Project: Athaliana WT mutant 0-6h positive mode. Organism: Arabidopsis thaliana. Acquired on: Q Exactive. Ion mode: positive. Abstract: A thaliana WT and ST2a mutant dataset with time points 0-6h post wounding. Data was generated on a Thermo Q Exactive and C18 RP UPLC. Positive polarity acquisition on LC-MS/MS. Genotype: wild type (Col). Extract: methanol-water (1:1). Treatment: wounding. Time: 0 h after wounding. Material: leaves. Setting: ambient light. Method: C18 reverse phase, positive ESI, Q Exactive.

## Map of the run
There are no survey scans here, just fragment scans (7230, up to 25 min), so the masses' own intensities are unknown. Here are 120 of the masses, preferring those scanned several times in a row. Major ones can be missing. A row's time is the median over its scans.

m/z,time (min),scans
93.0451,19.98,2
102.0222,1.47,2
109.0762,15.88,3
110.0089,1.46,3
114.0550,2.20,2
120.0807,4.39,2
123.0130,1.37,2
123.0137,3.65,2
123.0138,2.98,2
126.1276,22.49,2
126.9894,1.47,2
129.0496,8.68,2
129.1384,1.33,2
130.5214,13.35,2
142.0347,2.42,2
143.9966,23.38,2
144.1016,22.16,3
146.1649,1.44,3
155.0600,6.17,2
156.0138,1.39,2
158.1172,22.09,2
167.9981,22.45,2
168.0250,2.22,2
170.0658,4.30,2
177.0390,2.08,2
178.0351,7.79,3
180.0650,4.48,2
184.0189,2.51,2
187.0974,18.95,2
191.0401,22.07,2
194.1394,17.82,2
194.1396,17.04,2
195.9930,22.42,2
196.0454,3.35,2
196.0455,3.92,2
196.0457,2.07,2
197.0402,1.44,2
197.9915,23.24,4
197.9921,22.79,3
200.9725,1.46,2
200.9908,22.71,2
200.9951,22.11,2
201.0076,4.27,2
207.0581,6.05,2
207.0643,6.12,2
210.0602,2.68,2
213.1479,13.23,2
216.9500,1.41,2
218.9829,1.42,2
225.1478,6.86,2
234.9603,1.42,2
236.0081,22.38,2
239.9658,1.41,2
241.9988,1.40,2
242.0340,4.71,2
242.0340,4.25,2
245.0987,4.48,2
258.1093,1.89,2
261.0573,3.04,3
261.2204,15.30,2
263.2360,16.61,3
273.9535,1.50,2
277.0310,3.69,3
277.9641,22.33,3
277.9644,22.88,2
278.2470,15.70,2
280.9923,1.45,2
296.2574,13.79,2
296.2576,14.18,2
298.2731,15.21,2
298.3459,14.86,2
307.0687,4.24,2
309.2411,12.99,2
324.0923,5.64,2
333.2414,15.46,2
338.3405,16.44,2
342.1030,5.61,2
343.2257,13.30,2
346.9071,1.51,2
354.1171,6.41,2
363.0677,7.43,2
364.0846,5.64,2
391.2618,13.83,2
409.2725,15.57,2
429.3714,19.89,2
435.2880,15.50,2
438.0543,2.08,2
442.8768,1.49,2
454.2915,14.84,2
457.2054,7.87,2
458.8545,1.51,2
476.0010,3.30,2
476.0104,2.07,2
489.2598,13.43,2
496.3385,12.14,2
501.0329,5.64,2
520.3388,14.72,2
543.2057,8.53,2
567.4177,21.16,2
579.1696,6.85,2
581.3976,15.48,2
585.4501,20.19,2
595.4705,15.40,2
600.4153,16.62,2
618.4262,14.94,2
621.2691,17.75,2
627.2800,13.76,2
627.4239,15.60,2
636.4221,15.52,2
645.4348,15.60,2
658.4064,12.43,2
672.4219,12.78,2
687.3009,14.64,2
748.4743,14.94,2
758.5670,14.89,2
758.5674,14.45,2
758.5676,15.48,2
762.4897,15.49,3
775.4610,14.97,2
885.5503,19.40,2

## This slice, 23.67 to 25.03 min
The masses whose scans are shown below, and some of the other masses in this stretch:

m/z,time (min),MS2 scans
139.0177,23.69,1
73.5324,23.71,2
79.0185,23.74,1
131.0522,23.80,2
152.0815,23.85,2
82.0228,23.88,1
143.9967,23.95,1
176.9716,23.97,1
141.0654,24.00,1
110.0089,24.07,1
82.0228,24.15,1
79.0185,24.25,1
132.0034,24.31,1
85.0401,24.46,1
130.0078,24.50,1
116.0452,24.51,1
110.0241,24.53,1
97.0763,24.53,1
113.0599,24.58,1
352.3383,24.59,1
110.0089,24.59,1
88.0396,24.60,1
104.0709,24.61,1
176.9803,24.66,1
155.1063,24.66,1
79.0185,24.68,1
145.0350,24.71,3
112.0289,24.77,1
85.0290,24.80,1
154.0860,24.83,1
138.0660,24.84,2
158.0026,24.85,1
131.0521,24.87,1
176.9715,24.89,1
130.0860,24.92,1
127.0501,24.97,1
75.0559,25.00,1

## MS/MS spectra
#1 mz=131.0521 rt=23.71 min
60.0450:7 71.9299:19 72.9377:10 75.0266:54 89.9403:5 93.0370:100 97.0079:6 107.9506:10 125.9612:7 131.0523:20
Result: Best ion formula, uncertain: C6H11OS+. The call may need more than this one scan.
Annotated peaks:
75.0266 C3H7S+ (loss of C3H4O)
93.0370 C3H9OS+ (loss of C3H2)
131.0523 precursor

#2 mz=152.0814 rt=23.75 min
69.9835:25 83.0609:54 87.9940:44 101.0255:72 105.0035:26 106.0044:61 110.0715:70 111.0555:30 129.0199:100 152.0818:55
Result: Best ion formula, uncertain: C7H10N3O+.

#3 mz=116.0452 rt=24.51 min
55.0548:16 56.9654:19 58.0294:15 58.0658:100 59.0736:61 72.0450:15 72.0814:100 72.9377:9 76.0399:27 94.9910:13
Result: Best ion formula, uncertain: C3H6N3O2+. Some main peaks are unassigned, so the spectrum may be mixed.

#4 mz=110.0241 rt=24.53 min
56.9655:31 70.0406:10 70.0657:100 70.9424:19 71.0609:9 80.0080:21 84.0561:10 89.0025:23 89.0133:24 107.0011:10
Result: No annotation.

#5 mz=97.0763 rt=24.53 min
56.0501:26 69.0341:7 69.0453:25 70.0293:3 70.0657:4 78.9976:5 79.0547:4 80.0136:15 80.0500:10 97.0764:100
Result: Best ion formula, uncertain: C5H9N2+.
Annotated peaks:
56.0501 C3H6N+ (loss of C2H3N)
69.0453 C3H5N2+ (loss of C2H4)
70.0657 C4H8N+ (loss of HCN)
80.0500 C5H6N+ (loss of NH3)
97.0764 precursor

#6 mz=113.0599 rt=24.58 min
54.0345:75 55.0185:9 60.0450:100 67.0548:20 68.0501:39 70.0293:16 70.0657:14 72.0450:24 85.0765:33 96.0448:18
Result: Neutral losses: CH2O2 to 67.0548. Small ions: 72.0450 C3H6NO+, 70.0293 C3H4NO+, 68.0501 C4H6N+, 67.0548 C5H7+, 55.0185 C3H3O+, 54.0345 C3H4N+.

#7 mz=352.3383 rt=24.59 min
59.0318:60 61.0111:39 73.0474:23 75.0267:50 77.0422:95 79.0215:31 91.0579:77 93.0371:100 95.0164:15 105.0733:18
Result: Unassigned.

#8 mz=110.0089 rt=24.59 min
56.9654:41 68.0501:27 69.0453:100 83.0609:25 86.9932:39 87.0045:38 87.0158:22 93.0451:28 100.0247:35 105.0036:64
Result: Reads as magnesium adduct ion (MgC3H4NO2+). A better scan would help confirm this.

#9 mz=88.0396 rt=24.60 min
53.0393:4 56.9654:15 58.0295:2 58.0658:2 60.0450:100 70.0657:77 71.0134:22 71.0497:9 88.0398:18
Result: Ion C3H6NO2+, likely [M+H]+ of C3H5NO2; structure open.
Chance of each structure for C3H5NO2 [M+H]+:
Dehydroalanine, C=C(N)C(=O)O 0.14
2-Oxazolidinone, O=C1NCCO1 0.14
Pyruvamide, CC(=O)C(N)=O 0.12
2-iminiopropanoate, CC(=N)C(=O)O 0.06
3-hydroxy-3-methylaziridin-2-one, CC1(O)NC1=O 0.03
not listed 0.51
Annotated peaks:
60.0450 C2H6NO+ (loss of CO)
71.0134 C3H3O2+ (loss of NH3)
88.0398 precursor

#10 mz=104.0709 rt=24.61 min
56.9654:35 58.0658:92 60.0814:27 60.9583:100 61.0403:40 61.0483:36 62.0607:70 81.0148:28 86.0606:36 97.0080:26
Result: Ion C4H10NO2+, likely [M+H]+ of C4H9NO2; structure open.

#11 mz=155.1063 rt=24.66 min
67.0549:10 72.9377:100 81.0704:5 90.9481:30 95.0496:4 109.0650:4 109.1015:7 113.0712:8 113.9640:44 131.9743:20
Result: Ion C9H15O2+, likely [M+H]+ of C9H14O2; structure open. Some main peaks are unassigned, so the spectrum may be mixed.

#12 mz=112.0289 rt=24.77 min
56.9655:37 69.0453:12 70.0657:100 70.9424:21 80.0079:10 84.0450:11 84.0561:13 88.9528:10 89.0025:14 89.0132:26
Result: Unknown.

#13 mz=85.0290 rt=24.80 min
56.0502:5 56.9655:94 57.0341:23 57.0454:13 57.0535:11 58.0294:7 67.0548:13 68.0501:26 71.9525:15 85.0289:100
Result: Ion C4H5O2+, likely [M+H]+ of C4H4O2; structure open.

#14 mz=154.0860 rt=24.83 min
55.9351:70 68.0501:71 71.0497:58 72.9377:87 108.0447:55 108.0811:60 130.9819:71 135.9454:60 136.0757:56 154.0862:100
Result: Ion C8H12NO2+, likely [M+H]+ of C8H11NO2; structure open.

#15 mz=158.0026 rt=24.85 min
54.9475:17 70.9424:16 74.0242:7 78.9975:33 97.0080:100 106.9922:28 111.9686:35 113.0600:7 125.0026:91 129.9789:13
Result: Not annotated.

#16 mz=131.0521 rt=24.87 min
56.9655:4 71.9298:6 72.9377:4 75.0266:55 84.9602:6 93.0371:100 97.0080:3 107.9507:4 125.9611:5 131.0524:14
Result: Best ion formula, uncertain: C6H11OS+. The call may need more than this one scan.
Annotated peaks:
75.0266 C3H7S+ (loss of C3H4O)
93.0371 C3H9OS+ (loss of C3H2)
131.0524 precursor

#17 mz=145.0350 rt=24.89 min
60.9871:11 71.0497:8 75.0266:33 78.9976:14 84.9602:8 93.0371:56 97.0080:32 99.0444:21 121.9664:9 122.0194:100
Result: No confident match or formula.

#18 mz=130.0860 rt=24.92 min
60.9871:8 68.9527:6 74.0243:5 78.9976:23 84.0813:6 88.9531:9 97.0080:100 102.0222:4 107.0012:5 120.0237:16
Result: Best ion formula, uncertain: C6H12NO2+. Some main peaks are unassigned, so the spectrum may be mixed.

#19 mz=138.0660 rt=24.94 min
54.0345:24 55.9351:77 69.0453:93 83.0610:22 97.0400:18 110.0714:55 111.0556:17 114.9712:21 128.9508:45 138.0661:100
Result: Best ion formula, uncertain: C6H8N3O+. This ion alone may not settle the call.
Annotated peaks:
54.0345 C3H4N+ (loss of C3H4N2O)
69.0453 C3H5N2+ (loss of C3H3NO)
83.0610 C4H7N2+ (loss of C2HNO)
97.0400 C4H5N2O+ (loss of C2H3N)
110.0714 C5H8N3+ (loss of CO)
111.0556 C5H7N2O+ (loss of HCN)
138.0661 precursor

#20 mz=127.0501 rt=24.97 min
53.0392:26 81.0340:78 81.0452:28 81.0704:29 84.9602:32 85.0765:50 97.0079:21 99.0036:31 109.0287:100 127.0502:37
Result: Ion C5H7N2O2+, likely [M+H]+ of C5H6N2O2; structure open.

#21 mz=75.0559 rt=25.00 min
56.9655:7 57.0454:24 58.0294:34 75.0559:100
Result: Best ion formula, uncertain: C2H7N2O+.
Chance of each structure for C2H6N2O [M+H]+:
Acethydrazide, CC(=O)NN 0.09
1-hydroxyaziridin-2-amine, NC1CN1O 0.09
Methylurea, CNC(N)=O 0.06
3-aminoaziridin-2-ol, NC1NC1O 0.06
not listed 0.70
Annotated peaks:
57.0454 C2H5N2+ (loss of H2O)
58.0294 C2H4NO+ (loss of NH3)
75.0559 precursor

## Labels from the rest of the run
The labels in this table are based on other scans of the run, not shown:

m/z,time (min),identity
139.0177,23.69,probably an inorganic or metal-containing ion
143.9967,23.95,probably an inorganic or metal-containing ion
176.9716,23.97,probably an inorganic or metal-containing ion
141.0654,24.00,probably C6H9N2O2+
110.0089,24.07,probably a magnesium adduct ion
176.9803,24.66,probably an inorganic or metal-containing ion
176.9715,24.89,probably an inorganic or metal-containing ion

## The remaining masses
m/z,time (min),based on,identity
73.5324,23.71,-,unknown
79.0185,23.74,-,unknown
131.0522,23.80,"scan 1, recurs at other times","tentatively C6H11OS+ (perhaps background, or a peak's tail)"
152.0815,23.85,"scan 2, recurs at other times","tentatively C7H10N3O+ (perhaps background, or a peak's tail)"
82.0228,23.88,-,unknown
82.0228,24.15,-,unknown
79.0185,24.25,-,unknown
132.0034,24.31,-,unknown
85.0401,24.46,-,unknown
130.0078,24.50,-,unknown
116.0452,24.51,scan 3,tentatively C3H6N3O2+ (the spectrum may be mixed)
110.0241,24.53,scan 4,unknown
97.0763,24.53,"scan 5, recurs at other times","tentatively C5H9N2+ (perhaps background, or a peak's tail)"
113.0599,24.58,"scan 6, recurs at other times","unknown (perhaps background, or a peak's tail)"
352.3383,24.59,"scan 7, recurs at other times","unknown (perhaps background, or a peak's tail)"
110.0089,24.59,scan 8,probably a magnesium adduct ion
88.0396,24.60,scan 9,probably C3H5NO2 [M+H]+
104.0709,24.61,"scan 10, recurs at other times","probably C4H9NO2 [M+H]+ (perhaps background, or a peak's tail)"
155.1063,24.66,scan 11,probably C9H14O2 [M+H]+ (the spectrum may be mixed)
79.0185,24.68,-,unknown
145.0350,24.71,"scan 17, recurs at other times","unknown (perhaps background, or a peak's tail)"
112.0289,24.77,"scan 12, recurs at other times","unknown (perhaps background, or a peak's tail)"
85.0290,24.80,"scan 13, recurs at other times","probably C4H4O2 [M+H]+ (perhaps background, or a peak's tail)"
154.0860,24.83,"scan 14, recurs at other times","probably C8H11NO2 [M+H]+ (perhaps background, or a peak's tail)"
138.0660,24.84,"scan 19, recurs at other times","tentatively C6H8N3O+ (perhaps background, or a peak's tail)"
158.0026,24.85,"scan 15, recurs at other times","unknown (perhaps background, or a peak's tail)"
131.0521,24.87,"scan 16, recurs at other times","tentatively C6H11OS+ (perhaps background, or a peak's tail)"
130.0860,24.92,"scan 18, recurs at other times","tentatively C6H12NO2+ (the spectrum may be mixed) (perhaps background, or a peak's tail)"
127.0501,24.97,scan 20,probably C5H6N2O2 [M+H]+
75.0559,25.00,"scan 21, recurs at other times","tentatively C2H7N2O+ (perhaps background, or a peak's tail)"